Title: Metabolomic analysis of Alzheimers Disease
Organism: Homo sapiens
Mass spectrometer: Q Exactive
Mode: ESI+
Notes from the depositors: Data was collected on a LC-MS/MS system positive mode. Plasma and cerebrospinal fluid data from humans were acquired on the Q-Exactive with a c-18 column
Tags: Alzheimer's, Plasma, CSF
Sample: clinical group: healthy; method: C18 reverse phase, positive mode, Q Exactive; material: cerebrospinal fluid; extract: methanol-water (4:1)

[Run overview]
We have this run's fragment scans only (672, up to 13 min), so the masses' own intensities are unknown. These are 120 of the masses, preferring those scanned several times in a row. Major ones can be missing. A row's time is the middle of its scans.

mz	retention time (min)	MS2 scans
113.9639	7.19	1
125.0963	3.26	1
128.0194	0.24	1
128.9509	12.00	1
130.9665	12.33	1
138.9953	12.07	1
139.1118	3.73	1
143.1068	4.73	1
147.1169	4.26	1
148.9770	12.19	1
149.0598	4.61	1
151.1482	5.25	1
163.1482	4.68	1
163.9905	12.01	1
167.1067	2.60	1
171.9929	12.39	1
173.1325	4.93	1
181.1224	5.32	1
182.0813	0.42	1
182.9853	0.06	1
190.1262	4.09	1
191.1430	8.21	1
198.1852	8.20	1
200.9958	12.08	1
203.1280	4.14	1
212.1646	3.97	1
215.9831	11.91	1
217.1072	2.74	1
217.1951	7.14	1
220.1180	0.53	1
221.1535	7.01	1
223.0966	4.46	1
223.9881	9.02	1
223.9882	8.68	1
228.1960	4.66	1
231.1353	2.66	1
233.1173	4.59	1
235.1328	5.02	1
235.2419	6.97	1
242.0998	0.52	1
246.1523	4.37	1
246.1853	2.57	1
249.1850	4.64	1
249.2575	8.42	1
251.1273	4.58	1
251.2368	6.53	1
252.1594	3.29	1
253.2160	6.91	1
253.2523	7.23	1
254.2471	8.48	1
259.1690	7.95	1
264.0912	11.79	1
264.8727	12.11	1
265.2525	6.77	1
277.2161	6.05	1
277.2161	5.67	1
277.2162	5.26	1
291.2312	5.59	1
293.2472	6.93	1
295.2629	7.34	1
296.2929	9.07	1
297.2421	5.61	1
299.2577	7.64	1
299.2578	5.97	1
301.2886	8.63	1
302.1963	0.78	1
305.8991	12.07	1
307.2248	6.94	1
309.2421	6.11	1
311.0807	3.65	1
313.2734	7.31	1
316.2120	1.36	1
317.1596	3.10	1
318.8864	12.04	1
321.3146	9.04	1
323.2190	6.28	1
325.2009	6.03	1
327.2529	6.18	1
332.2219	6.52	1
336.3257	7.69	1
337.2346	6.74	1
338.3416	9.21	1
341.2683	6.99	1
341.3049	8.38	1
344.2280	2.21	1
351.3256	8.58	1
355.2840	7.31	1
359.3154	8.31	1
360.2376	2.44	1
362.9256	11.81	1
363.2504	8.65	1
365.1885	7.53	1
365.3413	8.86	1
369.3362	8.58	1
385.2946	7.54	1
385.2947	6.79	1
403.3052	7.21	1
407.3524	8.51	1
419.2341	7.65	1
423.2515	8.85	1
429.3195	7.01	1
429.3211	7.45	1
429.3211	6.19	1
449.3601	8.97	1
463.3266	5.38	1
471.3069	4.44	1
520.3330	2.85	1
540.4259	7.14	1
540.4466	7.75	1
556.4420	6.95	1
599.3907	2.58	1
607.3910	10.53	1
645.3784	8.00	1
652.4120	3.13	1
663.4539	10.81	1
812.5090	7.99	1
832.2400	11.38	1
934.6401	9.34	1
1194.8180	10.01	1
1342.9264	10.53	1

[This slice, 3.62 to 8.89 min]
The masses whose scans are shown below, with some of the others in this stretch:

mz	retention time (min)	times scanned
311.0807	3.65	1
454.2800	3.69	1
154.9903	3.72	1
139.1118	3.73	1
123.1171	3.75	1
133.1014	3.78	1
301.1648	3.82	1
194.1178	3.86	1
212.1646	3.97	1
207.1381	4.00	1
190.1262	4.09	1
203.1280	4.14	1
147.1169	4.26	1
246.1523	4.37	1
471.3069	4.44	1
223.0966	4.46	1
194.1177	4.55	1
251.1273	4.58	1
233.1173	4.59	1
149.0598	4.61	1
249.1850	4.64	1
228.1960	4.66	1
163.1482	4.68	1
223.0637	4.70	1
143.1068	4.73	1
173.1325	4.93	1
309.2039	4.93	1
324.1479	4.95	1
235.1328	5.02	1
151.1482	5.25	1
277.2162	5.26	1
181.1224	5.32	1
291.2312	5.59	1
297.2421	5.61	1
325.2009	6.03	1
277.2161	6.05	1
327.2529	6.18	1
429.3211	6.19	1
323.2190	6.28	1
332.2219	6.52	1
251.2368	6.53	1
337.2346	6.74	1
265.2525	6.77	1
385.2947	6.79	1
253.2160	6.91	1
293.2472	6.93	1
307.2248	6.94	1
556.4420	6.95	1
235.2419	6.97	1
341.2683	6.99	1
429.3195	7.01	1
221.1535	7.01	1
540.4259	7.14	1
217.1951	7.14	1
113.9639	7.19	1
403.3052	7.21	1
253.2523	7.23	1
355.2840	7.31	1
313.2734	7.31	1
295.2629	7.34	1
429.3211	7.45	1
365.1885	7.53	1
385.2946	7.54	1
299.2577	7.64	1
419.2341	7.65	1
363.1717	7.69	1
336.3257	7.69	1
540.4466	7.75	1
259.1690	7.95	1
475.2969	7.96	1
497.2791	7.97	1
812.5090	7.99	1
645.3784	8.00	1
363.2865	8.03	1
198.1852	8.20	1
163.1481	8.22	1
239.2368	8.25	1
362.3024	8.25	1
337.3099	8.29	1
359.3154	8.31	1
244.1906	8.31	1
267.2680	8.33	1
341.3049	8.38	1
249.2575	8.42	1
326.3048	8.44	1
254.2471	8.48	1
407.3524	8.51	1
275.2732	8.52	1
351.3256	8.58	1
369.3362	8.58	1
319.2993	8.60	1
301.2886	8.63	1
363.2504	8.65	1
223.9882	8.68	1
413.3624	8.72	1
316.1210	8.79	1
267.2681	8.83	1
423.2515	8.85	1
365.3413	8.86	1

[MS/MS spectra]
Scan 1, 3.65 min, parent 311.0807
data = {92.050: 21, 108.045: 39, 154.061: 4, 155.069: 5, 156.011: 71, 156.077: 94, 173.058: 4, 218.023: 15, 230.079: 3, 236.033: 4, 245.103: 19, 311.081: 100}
[M+H]+ of Sulfadimethoxine (C12H14N4O4S); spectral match. COc1cc(NS(=O)(=O)c2ccc(N)cc2)nc(OC)n1 Ambiguous: Sulfadoxine (COc1ncnc(NS(=O)(=O)c2ccc(N)cc2)c1OC) fits too. Belongs to Benzenoids / Benzene and substituted derivatives.
Peak assignments: 311.081: C12H15N4O4S+ (precursor) | 218.023: C6H8N3O4S+ loss of C6H7N | 156.077: C6H10N3O2+ | 156.011: C6H6NO2S+ | 154.061: C6H8N3O2+ | 108.045: C6H6NO+ | 92.050: C6H6N+

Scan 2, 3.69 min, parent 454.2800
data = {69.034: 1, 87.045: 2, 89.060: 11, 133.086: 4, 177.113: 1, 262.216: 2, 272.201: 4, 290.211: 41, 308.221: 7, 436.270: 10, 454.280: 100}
Composition C24H40NO7+; not identified further.

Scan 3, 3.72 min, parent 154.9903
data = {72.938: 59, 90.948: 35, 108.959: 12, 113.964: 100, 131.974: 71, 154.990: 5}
Reads as inorganic or metal-containing ion. Estimated probability 0.80.

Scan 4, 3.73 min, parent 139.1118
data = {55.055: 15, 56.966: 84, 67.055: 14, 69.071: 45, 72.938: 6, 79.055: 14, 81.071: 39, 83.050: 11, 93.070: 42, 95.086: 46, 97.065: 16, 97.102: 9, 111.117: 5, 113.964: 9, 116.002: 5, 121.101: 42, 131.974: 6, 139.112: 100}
Composition C9H15O+; not identified further. Estimated probability 1.00.
Peak assignments: 139.112: C9H15O+ (precursor) | 121.101: C9H13+ loss of H2O | 111.117: C8H15+ loss of CO | 97.102: C7H13+ loss of C2H2O | 97.065: C6H9O+ loss of C3H6 | 95.086: C7H11+ loss of C2H4O | 93.070: C7H9+ loss of C2H6O | 83.050: C5H7O+ loss of C4H8 | 81.071: C6H9+ loss of C3H6O | 79.055: C6H7+ loss of C3H8O | 69.071: C5H9+ loss of C4H6O | 67.055: C5H7+ loss of C4H8O | 55.055: C4H7+ loss of C5H8O
Candidates, with the chance of each: Trans,cis-2,6-Nonadienal, CCC=CCCC=CC=O as [M+H]+ (0.10) | 4-Hydroxynonenal, CCCCCC(O)C=CC=O as [M+H-H2O]+ (0.05) | 2-prop-2-enylcyclohexan-1-one, C=CCC1CCCCC1=O as [M+H]+ (0.03) | not listed (0.82)

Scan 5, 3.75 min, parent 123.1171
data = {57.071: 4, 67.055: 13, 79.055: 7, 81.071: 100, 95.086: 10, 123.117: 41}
Composition C9H15+; not identified further. Estimated probability 1.00.
Peak assignments: 95.086: C7H11+ loss of C2H4 | 81.071: C6H9+ loss of C3H6 | 79.055: C6H7+ loss of C3H8 | 67.055: C5H7+ loss of C4H8

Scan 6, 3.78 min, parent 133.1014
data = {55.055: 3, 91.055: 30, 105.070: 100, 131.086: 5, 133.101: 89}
Composition C10H13+; not identified further. Estimated probability 1.00.
Peak assignments: 133.101: C10H13+ (precursor) | 105.070: C8H9+ loss of C2H4 | 91.055: C7H7+ loss of C3H6

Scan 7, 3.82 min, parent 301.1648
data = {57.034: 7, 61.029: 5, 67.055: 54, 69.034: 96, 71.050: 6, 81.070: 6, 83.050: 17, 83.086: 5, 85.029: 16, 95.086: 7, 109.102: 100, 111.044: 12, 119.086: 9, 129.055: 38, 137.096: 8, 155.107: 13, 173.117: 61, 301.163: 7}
Composition C15H25O6+; not identified further. Estimated probability 0.97.
Peak assignments: 301.163: C15H25O6+ (precursor) | 173.117: C9H17O3+ | 155.107: C9H15O2+ | 137.096: C9H13O+ | 129.055: C6H9O3+ | 119.086: C9H11+ | 111.044: C6H7O2+ | 109.102: C8H13+ | 95.086: C7H11+ | 85.029: C4H5O2+ | 83.086: C6H11+ | 83.050: C5H7O+ | 81.070: C6H9+ | 71.050: C4H7O+ | 69.034: C4H5O+ | 67.055: C5H7+ | 61.029: C2H5O2+ | 57.034: C3H5O+

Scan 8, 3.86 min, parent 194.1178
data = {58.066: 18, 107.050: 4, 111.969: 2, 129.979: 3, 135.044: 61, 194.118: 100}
Tentatively (4-carboxyphenyl)methyl-trimethylazanium, C[N+](C)(C)Cc1ccc(C(=O)O)cc1 (C11H16NO2, [M]+). Estimated probability 0.58.
Peak assignments: 194.118: C11H16NO2+ (precursor) | 135.044: C8H7O2+ loss of C3H9N | 107.050: C7H7O+ loss of C4H9NO | 58.066: C3H8N+
Candidates for C11H16NO2 [M]+, with the chance of each: (4-carboxyphenyl)methyl-trimethylazanium, C[N+](C)(C)Cc1ccc(C(=O)O)cc1 (0.58) | (3-carboxyphenyl)methyl-trimethylazanium, C[N+](C)(C)Cc1cccc(C(=O)O)c1 (0.06) | not listed (0.36)

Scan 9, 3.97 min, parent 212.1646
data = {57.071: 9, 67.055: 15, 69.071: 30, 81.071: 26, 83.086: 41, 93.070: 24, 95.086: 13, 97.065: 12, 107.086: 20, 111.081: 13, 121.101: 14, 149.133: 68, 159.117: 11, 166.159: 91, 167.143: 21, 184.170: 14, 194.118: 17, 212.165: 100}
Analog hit: Dodecanedioic acid | O=C(O)CCCCCCCCCCC(=O)O | [M+H-H2O]+ | delta -0.9840 | +HN -O. Ion formula C12H22NO2+. The scaffold is a hypothesis.
Peak assignments: 212.165: C12H22NO2+ (precursor) | 167.143: C11H19O+ loss of CH3NO | 166.159: C11H20N+ loss of CH2O2 | 159.117: C12H15+ loss of 2 H2O + NH3 | 149.133: C11H17+ loss of CH5NO2 | 121.101: C9H13+ loss of C3H9NO2 | 111.081: C7H11O+ | 107.086: C8H11+ | 97.065: C6H9O+ | 95.086: C7H11+ | 93.070: C7H9+ | 83.086: C6H11+ | 81.071: C6H9+ | 69.071: C5H9+ | 67.055: C5H7+ | 57.071: C4H9+

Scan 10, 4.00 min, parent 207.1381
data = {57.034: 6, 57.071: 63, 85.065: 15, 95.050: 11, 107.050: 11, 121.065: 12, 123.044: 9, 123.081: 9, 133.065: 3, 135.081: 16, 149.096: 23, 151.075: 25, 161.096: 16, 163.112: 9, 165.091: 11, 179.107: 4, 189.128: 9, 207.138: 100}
Ion C13H19O2+, likely [M+H]+ of C13H18O2; structure open. Estimated probability 0.93.
Peak assignments: 207.138: C13H19O2+ (precursor) | 189.128: C13H17O+ loss of H2O | 179.107: C11H15O2+ loss of C2H4 | 165.091: C10H13O2+ loss of C3H6 | 163.112: C11H15O+ loss of C2H4O | 161.096: C11H13O+ loss of C2H6O | 151.075: C9H11O2+ loss of C4H8 | 149.096: C10H13O+ loss of C3H6O | 135.081: C9H11O+ loss of C4H8O | 133.065: C9H9O+ loss of C4H10O | 123.081: C8H11O+ loss of C5H8O | 123.044: C7H7O2+ loss of C6H12 | 121.065: C8H9O+ loss of C5H10O | 107.050: C7H7O+ | 95.050: C6H7O+ | 85.065: C5H9O+ | 57.071: C4H9+ | 57.034: C3H5O+

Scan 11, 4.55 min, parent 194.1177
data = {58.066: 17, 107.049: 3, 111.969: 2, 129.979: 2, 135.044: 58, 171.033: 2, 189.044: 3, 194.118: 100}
Tentatively (4-carboxyphenyl)methyl-trimethylazanium, C[N+](C)(C)Cc1ccc(C(=O)O)cc1 (C11H16NO2, [M]+). Estimated probability 0.58.
Peak assignments: 194.118: C11H16NO2+ (precursor) | 135.044: C8H7O2+ loss of C3H9N | 107.049: C7H7O+ loss of C4H9NO | 58.066: C3H8N+
Candidates for C11H16NO2 [M]+, with the chance of each: (4-carboxyphenyl)methyl-trimethylazanium, C[N+](C)(C)Cc1ccc(C(=O)O)cc1 (0.58) | (3-carboxyphenyl)methyl-trimethylazanium, C[N+](C)(C)Cc1cccc(C(=O)O)c1 (0.06) | not listed (0.36)

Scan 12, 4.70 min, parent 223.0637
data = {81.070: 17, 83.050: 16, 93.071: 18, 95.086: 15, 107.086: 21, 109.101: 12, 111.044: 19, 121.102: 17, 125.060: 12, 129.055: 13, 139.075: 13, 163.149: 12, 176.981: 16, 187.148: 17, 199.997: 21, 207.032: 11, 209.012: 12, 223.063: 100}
Small ions: 129.055 C6H9O3+, 107.086 C8H11+, 95.086 C7H11+, 93.071 C7H9+, 83.050 C5H7O+, 81.070 C6H9+.

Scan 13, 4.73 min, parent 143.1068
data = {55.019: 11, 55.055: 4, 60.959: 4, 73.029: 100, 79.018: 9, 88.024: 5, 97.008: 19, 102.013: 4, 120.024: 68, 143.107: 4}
Ion C8H15O2+, likely [M+H]+ of C8H14O2; structure open. Estimated probability 0.85.
Peak assignments: 143.107: C8H15O2+ (precursor) | 73.029: C3H5O2+ loss of C5H10 | 55.055: C4H7+ loss of C4H8O2 | 55.019: C3H3O+ loss of C5H12O

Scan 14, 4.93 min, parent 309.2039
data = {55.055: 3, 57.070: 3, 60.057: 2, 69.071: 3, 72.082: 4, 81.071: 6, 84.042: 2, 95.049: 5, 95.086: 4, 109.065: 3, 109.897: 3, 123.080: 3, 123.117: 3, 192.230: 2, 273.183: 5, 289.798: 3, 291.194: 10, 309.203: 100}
Mass differences fit H2O to 291.194, 2 H2O to 273.183. Small ions: 109.065 C7H9O+, 95.086 C7H11+, 95.049 C6H7O+, 81.071 C6H9+, 72.082 C4H10N+, 69.071 C5H9+, 57.070 C4H9+, 55.055 C4H7+.

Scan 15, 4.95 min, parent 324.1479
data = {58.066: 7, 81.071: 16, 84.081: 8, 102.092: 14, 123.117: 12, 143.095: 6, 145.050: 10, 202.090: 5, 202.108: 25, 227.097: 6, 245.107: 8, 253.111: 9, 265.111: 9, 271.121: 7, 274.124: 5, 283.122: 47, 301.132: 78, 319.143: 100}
Small ions: 145.050 C6H9O4+, 102.092 C5H12NO+, 84.081 C5H10N+, 81.071 C6H9+.

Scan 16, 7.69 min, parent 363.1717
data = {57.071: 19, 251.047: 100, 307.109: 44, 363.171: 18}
Ion C20H28O4P+, likely [M+H]+ of C20H27O4P; structure open. Estimated probability 0.70. Likely class: Organic phosphoric acids and derivatives.
Peak assignments: 363.171: C20H28O4P+ (precursor) | 307.109: C16H20O4P+ loss of C4H8 | 251.047: C12H12O4P+ | 57.071: C4H9+
Candidates for C20H27O4P [M+H]+, with the chance of each: bis(4-tert-butylphenyl) hydrogen phosphate, CC(C)(C)c1ccc(OP(=O)(O)Oc2ccc(C(C)(C)C)cc2)cc1 (0.28) | bis(2-tert-butylphenyl) hydrogen phosphate, CC(C)(C)c1ccccc1OP(=O)(O)Oc1ccccc1C(C)(C)C (0.08) | not listed (0.64)

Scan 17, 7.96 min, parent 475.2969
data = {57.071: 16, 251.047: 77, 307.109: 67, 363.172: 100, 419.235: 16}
Tentatively bis(2,4-ditert-butylphenyl) hydrogen phosphate, CC(C)(C)c1ccc(OP(=O)(O)Oc2ccc(C(C)(C)C)cc2C(C)(C)C)c(C(C)(C)C)c1 (C28H43O4P, [M+H]+). Estimated probability 0.59. Likely class: Organic phosphoric acids and derivatives.
Peak assignments: 419.235: C24H36O4P+ loss of C4H8 | 363.172: C20H28O4P+ | 307.109: C16H20O4P+ | 251.047: C12H12O4P+ | 57.071: C4H9+
Candidates for C28H43O4P [M+H]+, with the chance of each: bis(2,4-ditert-butylphenyl) hydrogen phosphate, CC(C)(C)c1ccc(OP(=O)(O)Oc2ccc(C(C)(C)C)cc2C(C)(C)C)c(C(C)(C)C)c1 (0.59) | not listed (0.41)

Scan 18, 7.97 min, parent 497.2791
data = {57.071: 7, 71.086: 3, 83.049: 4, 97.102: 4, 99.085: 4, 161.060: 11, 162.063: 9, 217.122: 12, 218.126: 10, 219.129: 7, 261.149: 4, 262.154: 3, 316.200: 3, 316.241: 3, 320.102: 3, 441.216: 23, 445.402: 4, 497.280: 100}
Elutes with scan 17, and together they fit one molecule, C28H43O4P, as [M+H]+ there and [M+Na]+ here. That would make the ion C28H43NaO4P+.

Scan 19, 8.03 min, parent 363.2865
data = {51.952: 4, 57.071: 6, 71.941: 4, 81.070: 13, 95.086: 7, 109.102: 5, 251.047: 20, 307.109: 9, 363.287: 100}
Composition C21H40NaO3+; not identified further. This ion alone may not settle the call.

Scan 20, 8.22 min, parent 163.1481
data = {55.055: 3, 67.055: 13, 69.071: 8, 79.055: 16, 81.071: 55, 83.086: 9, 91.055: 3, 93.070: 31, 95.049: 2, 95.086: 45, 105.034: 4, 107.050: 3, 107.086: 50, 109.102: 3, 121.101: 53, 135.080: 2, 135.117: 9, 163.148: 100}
Composition C12H19+; not identified further. Estimated probability 1.00.
Peak assignments: 163.148: C12H19+ (precursor) | 135.117: C10H15+ loss of C2H4 | 121.101: C9H13+ loss of C3H6 | 109.102: C8H13+ loss of C4H6 | 107.086: C8H11+ loss of C4H8 | 95.086: C7H11+ loss of C5H8 | 93.070: C7H9+ loss of C5H10 | 91.055: C7H7+ loss of C5H12 | 83.086: C6H11+ loss of C6H8 | 81.071: C6H9+ loss of C6H10 | 79.055: C6H7+ loss of C6H12 | 69.071: C5H9+ loss of C7H10 | 67.055: C5H7+ loss of C7H12 | 55.055: C4H7+

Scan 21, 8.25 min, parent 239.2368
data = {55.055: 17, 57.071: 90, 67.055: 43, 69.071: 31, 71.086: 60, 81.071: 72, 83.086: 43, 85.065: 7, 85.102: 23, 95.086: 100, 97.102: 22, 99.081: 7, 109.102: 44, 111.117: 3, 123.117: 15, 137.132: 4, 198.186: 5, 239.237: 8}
Composition C16H31O+; not identified further. Estimated probability 1.00. Likely class: Fatty Acyls.
Peak assignments: 239.237: C16H31O+ (precursor) | 109.102: C8H13+ | 99.081: C6H11O+ | 97.102: C7H13+ | 95.086: C7H11+ | 85.102: C6H13+ | 85.065: C5H9O+ | 83.086: C6H11+ | 81.071: C6H9+ | 71.086: C5H11+ | 69.071: C5H9+ | 67.055: C5H7+ | 57.071: C4H9+ | 55.055: C4H7+

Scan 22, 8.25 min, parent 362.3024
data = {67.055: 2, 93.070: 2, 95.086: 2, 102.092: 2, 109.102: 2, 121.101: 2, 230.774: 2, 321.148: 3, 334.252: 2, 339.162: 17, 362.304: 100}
Small ions: 121.101 C9H13+, 109.102 C8H13+, 102.092 C5H12NO+, 95.086 C7H11+, 93.070 C7H9+, 67.055 C5H7+.

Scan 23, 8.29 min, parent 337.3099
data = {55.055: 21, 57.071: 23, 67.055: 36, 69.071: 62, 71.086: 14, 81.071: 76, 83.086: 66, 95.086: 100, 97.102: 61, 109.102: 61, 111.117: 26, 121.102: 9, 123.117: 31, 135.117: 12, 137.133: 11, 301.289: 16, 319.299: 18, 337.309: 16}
Composition C22H41O2+; not identified further. Estimated probability 1.00. Likely class: Fatty Acyls.
Peak assignments: 337.309: C22H41O2+ (precursor) | 301.289: C22H37+ loss of 2 H2O | 137.133: C10H17+ | 135.117: C10H15+ | 121.102: C9H13+ | 111.117: C8H15+ | 109.102: C8H13+ | 97.102: C7H13+ | 95.086: C7H11+ | 83.086: C6H11+ | 81.071: C6H9+ | 71.086: C5H11+ | 69.071: C5H9+ | 67.055: C5H7+ | 57.071: C4H9+ | 55.055: C4H7+

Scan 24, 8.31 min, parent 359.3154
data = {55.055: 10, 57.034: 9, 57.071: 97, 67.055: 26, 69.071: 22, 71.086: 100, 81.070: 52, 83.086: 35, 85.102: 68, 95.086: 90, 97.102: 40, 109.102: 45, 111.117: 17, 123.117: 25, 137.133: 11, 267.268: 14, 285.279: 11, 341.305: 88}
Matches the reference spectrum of MG 18:0: C21H42O4, ion [M+H]+. Belongs to monoacylglycerol.
Peak assignments: 341.305: C21H41O3+ loss of H2O | 137.133: C10H17+ | 111.117: C8H15+ | 109.102: C8H13+ | 97.102: C7H13+ | 95.086: C7H11+ | 85.102: C6H13+ | 83.086: C6H11+ | 81.070: C6H9+ | 71.086: C5H11+ | 69.071: C5H9+ | 67.055: C5H7+ | 57.071: C4H9+ | 57.034: C3H5O+ | 55.055: C4H7+

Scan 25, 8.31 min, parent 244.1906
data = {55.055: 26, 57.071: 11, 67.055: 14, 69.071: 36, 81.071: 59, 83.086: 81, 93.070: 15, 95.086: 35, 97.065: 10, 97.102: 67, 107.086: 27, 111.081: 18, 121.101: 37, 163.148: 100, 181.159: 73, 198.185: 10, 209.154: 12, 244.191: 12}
Level 3: related to the [M+H]+ ion of Brassylic acid, O=C(O)CCCCCCCCCCCC(=O)O, with +HN -O (-0.9840 Da). So [M+H]+ of C13H25NO3. Probably O replaced by NH (such as acid to amide); the site is not known.
Peak assignments: 244.191: C13H26NO3+ (precursor) | 209.154: C13H21O2+ loss of H2O + NH3 | 181.159: C12H21O+ loss of CH5NO2 | 163.148: C12H19+ | 121.101: C9H13+ | 111.081: C7H11O+ | 107.086: C8H11+ | 97.102: C7H13+ | 97.065: C6H9O+ | 95.086: C7H11+ | 93.070: C7H9+ | 83.086: C6H11+ | 81.071: C6H9+ | 69.071: C5H9+ | 67.055: C5H7+ | 57.071: C4H9+ | 55.055: C4H7+

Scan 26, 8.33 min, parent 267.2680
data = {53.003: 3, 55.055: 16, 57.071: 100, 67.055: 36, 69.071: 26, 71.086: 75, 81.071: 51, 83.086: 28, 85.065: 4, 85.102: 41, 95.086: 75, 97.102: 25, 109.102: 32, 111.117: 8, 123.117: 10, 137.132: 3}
Composition C18H35O+; not identified further. Estimated probability 1.00. Likely class: Fatty Acyls.
Peak assignments: 111.117: C8H15+ | 109.102: C8H13+ | 97.102: C7H13+ | 95.086: C7H11+ | 85.102: C6H13+ | 85.065: C5H9O+ | 83.086: C6H11+ | 81.071: C6H9+ | 71.086: C5H11+ | 69.071: C5H9+ | 67.055: C5H7+ | 57.071: C4H9+ | 55.055: C4H7+

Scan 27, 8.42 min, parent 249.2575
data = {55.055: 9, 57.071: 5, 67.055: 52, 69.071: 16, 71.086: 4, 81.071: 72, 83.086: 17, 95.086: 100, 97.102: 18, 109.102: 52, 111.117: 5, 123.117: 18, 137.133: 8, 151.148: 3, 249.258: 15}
Composition C18H33+; not identified further. Estimated probability 1.00.
Peak assignments: 249.258: C18H33+ (precursor) | 137.133: C10H17+ | 111.117: C8H15+ | 109.102: C8H13+ | 97.102: C7H13+ | 95.086: C7H11+ | 83.086: C6H11+ | 81.071: C6H9+ | 69.071: C5H9+ | 67.055: C5H7+ | 57.071: C4H9+ | 55.055: C4H7+

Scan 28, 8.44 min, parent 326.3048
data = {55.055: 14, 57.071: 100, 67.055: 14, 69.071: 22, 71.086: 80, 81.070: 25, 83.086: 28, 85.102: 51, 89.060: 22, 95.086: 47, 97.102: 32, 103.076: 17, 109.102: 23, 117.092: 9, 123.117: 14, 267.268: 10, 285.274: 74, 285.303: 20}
Composition C20H40NO2+; not identified further. Estimated probability 0.99.
Peak assignments: 267.268: C18H35O+ loss of C2H5NO | 117.092: C6H13O2+ | 109.102: C8H13+ | 103.076: C5H11O2+ | 97.102: C7H13+ | 95.086: C7H11+ | 85.102: C6H13+ | 83.086: C6H11+ | 81.070: C6H9+ | 71.086: C5H11+ | 69.071: C5H9+ | 67.055: C5H7+ | 57.071: C4H9+ | 55.055: C4H7+

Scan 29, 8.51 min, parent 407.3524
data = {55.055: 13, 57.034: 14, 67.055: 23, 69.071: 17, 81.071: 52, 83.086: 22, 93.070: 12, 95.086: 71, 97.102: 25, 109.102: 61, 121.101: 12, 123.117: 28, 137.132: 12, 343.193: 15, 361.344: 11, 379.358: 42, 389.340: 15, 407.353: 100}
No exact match. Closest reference: MG 18:1 ([M+H-H2O]+ 339.2894), shifted by +68.0626 (+C5H8). That gives C26H47O3+. The scaffold is a hypothesis.
Peak assignments: 407.353: C26H47O3+ (precursor) | 137.132: C10H17+ | 121.101: C9H13+ | 109.102: C8H13+ | 97.102: C7H13+ | 95.086: C7H11+ | 93.070: C7H9+ | 83.086: C6H11+ | 81.071: C6H9+ | 69.071: C5H9+ | 67.055: C5H7+ | 57.034: C3H5O+ | 55.055: C4H7+

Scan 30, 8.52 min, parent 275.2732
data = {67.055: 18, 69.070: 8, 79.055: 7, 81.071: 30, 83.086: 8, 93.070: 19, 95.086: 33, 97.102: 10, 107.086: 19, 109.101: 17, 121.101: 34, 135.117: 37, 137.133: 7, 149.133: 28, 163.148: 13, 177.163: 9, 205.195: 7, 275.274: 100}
Composition C20H35+; not identified further. Estimated probability 1.00.
Peak assignments: 275.274: C20H35+ (precursor) | 205.195: C15H25+ loss of C5H10 | 163.148: C12H19+ | 149.133: C11H17+ | 137.133: C10H17+ | 135.117: C10H15+ | 121.101: C9H13+ | 109.101: C8H13+ | 107.086: C8H11+ | 97.102: C7H13+ | 95.086: C7H11+ | 93.070: C7H9+ | 83.086: C6H11+ | 81.071: C6H9+ | 79.055: C6H7+ | 69.070: C5H9+ | 67.055: C5H7+

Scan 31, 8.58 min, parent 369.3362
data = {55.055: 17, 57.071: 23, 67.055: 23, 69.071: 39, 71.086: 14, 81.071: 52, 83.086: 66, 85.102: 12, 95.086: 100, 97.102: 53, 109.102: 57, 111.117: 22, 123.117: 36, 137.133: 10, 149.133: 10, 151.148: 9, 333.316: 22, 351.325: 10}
Level 3: related to FA 22:1, with +CH2O (+30.0106 Da). That gives C23H44O3 ([M+H]+). Treat the relationship as a lead only.
Peak assignments: 333.316: C23H41O+ loss of 2 H2O | 151.148: C11H19+ | 149.133: C11H17+ | 137.133: C10H17+ | 111.117: C8H15+ | 109.102: C8H13+ | 97.102: C7H13+ | 95.086: C7H11+ | 85.102: C6H13+ | 83.086: C6H11+ | 81.071: C6H9+ | 71.086: C5H11+ | 69.071: C5H9+ | 67.055: C5H7+ | 57.071: C4H9+ | 55.055: C4H7+

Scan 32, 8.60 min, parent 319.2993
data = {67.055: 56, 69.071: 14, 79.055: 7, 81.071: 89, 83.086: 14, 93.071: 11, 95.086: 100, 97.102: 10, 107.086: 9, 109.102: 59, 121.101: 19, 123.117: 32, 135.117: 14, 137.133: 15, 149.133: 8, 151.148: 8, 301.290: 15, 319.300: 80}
Composition C22H39O+; not identified further. Estimated probability 1.00. Likely class: Fatty Acyls.
Peak assignments: 319.300: C22H39O+ (precursor) | 301.290: C22H37+ loss of H2O | 151.148: C11H19+ | 149.133: C11H17+ | 137.133: C10H17+ | 135.117: C10H15+ | 121.101: C9H13+ | 109.102: C8H13+ | 107.086: C8H11+ | 97.102: C7H13+ | 95.086: C7H11+ | 93.071: C7H9+ | 83.086: C6H11+ | 81.071: C6H9+ | 79.055: C6H7+ | 69.071: C5H9+ | 67.055: C5H7+

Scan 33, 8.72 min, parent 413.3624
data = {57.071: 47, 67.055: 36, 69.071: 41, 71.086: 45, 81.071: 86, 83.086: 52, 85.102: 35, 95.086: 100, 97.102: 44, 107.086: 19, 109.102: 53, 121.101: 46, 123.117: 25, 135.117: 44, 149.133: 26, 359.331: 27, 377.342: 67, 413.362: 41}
Ion C25H49O4+, likely [M+H]+ of C25H48O4; structure open. Estimated probability 0.99. Likely class: Fatty Acyls.
Peak assignments: 413.362: C25H49O4+ (precursor) | 377.342: C25H45O2+ loss of 2 H2O | 149.133: C11H17+ | 135.117: C10H15+ | 121.101: C9H13+ | 109.102: C8H13+ | 107.086: C8H11+ | 97.102: C7H13+ | 95.086: C7H11+ | 85.102: C6H13+ | 83.086: C6H11+ | 81.071: C6H9+ | 71.086: C5H11+ | 69.071: C5H9+ | 67.055: C5H7+ | 57.071: C4H9+
Candidates for C25H48O4 [M+H]+, with the chance of each: Pentacosanedioic acid, O=C(O)CCCCCCCCCCCCCCCCCCCCCCCC(=O)O (0.44) | 2,2,4-tri(propan-2-yl)hexadecanedioic acid, CC(C)C(CCCCCCCCCCCC(=O)O)CC(C(=O)O)(C(C)C)C(C)C (0.03) | not listed (0.53)

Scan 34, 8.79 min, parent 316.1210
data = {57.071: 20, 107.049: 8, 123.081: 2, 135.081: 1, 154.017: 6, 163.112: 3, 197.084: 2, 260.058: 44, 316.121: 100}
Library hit: Bumetrizole; C17H18ClN3O; [M+H]+; c12cc(Cl)ccc1nn(-c1cc(C)cc(C(C)(C)C)c1O)n2. Compound class: Azoles.
Peak assignments: 316.121: C17H19ClN3O+ (precursor) | 260.058: C13H11ClN3O+ loss of C4H8 | 163.112: C11H15O+ | 154.017: C6H5ClN3+ | 135.081: C9H11O+ | 123.081: C8H11O+ | 107.049: C7H7O+ | 57.071: C4H9+

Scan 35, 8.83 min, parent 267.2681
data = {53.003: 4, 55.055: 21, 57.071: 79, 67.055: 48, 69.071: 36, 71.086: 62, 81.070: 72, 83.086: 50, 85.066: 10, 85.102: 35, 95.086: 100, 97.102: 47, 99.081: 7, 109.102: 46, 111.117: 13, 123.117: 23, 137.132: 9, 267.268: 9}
Composition C18H35O+; not identified further. Estimated probability 1.00. Likely class: Fatty Acyls.
Peak assignments: 267.268: C18H35O+ (precursor) | 137.132: C10H17+ | 111.117: C8H15+ | 109.102: C8H13+ | 99.081: C6H11O+ | 97.102: C7H13+ | 95.086: C7H11+ | 85.102: C6H13+ | 85.066: C5H9O+ | 83.086: C6H11+ | 81.070: C6H9+ | 71.086: C5H11+ | 69.071: C5H9+ | 67.055: C5H7+ | 57.071: C4H9+ | 55.055: C4H7+

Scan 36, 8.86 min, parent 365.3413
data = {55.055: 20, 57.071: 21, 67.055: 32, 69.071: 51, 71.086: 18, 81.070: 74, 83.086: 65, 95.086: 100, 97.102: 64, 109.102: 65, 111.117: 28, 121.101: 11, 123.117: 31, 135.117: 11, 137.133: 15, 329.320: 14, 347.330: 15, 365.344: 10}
Composition C24H45O2+; not identified further. Estimated probability 0.99. Likely class: Fatty Acyls.
Peak assignments: 365.344: C24H45O2+ (precursor) | 329.320: C24H41+ loss of 2 H2O | 137.133: C10H17+ | 135.117: C10H15+ | 121.101: C9H13+ | 111.117: C8H15+ | 109.102: C8H13+ | 97.102: C7H13+ | 95.086: C7H11+ | 83.086: C6H11+ | 81.070: C6H9+ | 71.086: C5H11+ | 69.071: C5H9+ | 67.055: C5H7+ | 57.071: C4H9+ | 55.055: C4H7+

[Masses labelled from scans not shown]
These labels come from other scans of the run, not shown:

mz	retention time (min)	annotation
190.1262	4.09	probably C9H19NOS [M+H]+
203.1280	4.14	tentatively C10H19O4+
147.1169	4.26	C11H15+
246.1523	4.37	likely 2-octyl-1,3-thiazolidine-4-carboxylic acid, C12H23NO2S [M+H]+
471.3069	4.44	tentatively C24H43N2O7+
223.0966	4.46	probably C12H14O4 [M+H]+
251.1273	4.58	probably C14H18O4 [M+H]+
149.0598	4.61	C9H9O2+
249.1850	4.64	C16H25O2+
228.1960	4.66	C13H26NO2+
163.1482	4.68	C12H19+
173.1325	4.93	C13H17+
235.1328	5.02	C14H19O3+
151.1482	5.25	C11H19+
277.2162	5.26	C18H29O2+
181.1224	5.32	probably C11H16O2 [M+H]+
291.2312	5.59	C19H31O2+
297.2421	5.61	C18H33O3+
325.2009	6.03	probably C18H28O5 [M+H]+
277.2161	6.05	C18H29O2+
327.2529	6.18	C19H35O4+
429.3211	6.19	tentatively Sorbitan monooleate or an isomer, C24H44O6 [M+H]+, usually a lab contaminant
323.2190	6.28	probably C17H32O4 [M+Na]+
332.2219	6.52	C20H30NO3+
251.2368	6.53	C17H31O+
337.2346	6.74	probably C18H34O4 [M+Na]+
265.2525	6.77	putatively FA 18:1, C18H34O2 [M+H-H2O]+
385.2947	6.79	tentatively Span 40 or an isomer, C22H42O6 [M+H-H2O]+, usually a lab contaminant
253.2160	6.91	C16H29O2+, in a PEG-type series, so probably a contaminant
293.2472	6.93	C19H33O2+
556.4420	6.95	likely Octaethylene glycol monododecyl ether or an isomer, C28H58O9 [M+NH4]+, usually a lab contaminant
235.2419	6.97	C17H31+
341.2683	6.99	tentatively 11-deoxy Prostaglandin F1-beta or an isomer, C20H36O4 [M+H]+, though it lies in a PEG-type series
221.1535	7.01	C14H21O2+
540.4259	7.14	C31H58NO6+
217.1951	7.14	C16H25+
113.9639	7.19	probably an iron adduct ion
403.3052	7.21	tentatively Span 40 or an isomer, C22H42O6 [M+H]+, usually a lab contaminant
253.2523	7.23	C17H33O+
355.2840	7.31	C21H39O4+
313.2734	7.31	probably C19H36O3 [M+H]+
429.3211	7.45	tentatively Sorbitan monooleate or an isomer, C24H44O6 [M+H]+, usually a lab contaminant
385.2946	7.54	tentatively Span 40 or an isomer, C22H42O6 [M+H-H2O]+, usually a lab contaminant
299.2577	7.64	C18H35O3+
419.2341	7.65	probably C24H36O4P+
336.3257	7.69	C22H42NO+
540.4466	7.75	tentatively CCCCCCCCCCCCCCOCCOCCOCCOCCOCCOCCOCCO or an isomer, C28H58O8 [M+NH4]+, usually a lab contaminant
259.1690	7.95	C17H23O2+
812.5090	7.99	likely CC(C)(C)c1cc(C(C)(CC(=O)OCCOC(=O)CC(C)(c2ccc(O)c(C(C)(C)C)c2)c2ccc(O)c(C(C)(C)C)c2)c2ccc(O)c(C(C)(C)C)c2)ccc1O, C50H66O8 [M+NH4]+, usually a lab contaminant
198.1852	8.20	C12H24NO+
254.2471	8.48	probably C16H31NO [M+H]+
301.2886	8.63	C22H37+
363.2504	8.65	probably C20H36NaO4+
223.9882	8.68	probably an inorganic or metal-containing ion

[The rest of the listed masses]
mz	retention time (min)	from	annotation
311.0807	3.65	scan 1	putatively Sulfadimethoxine or an isomer, C12H14N4O4S [M+H]+, often an added standard
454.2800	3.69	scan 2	probably C24H40NO7+
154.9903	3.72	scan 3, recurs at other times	probably an inorganic or metal-containing ion (perhaps background, or a peak's tail)
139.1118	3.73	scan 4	C9H15O+
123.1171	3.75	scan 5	C9H15+
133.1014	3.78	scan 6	C10H13+
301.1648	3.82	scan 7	C15H25O6+
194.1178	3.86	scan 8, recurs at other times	tentatively (4-carboxyphenyl)methyl-trimethylazanium, C11H16NO2 [M]+, usually a lab contaminant (perhaps background, or a peak's tail)
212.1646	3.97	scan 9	C12H22NO2+
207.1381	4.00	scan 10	probably C13H18O2 [M+H]+
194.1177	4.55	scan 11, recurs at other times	tentatively (4-carboxyphenyl)methyl-trimethylazanium, C11H16NO2 [M]+, usually a lab contaminant (perhaps background, or a peak's tail)
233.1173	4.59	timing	probably [M+H-H2O]+ of the molecule that gives 251.1273 (C14H18O4)
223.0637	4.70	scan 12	unlabelled
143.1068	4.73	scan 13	probably C8H14O2 [M+H]+
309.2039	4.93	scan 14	unlabelled
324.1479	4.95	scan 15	unlabelled
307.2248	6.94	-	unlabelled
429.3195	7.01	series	likely a PEG-type polymer or detergent, one of a series with steps of C2H4O
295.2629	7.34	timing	probably [M+H-H2O]+ of the molecule that gives 313.2734 (C19H36O3)
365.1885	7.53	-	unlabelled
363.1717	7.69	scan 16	probably C20H27O4P [M+H]+
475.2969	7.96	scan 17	tentatively bis(2,4-ditert-butylphenyl) hydrogen phosphate, C28H43O4P [M+H]+, usually a lab contaminant
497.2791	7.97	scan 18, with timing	probably [M+Na]+ of the molecule that gives 475.2969 (C28H43O4P), usually a lab contaminant
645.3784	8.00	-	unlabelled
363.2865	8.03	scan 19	probably C21H40NaO3+
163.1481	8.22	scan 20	C12H19+
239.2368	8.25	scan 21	C16H31O+
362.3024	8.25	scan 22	unlabelled
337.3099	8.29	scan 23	C22H41O2+
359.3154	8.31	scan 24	putatively MG 18:0, C21H42O4 [M+H]+
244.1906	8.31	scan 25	probably C13H25NO3 [M+H]+
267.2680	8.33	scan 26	C18H35O+
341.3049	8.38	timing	probably [M+H-H2O]+ of the molecule that gives 359.3154 (putatively MG 18:0)
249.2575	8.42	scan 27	C18H33+
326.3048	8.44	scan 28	C20H40NO2+
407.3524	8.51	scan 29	C26H47O3+
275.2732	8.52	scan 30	C20H35+
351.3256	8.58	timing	probably [M+H-H2O]+ of the molecule that gives 369.3362 (C23H44O3)
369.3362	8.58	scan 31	probably C23H44O3 [M+H]+
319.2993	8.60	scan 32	C22H39O+
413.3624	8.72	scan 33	probably C25H48O4 [M+H]+
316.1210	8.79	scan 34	putatively Bumetrizole, C17H18ClN3O [M+H]+, usually a lab contaminant
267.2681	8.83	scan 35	C18H35O+
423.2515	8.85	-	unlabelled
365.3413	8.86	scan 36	C24H45O2+

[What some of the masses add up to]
- At 4.58 min, 2 masses probably come from one molecule, C14H18O4: 251.1273 [M+H]+ and 233.1173 [M+H-H2O]+.
- At 7.31 min, 2 masses probably come from one molecule, C19H36O3: 313.2734 [M+H]+ and 295.2629 [M+H-H2O]+.
- At 7.96 min, 2 masses probably come from one molecule, tentatively bis(2,4-ditert-butylphenyl) hydrogen phosphate (C28H43O4P), usually a lab contaminant: 475.2969 [M+H]+ and 497.2791 [M+Na]+.
- At 8.31 min, 2 masses probably come from one molecule, putatively MG 18:0 (C21H42O4): 359.3154 [M+H]+ and 341.3049 [M+H-H2O]+.
- At 8.58 min, 2 masses probably come from one molecule, C23H44O3: 369.3362 [M+H]+ and 351.3256 [M+H-H2O]+.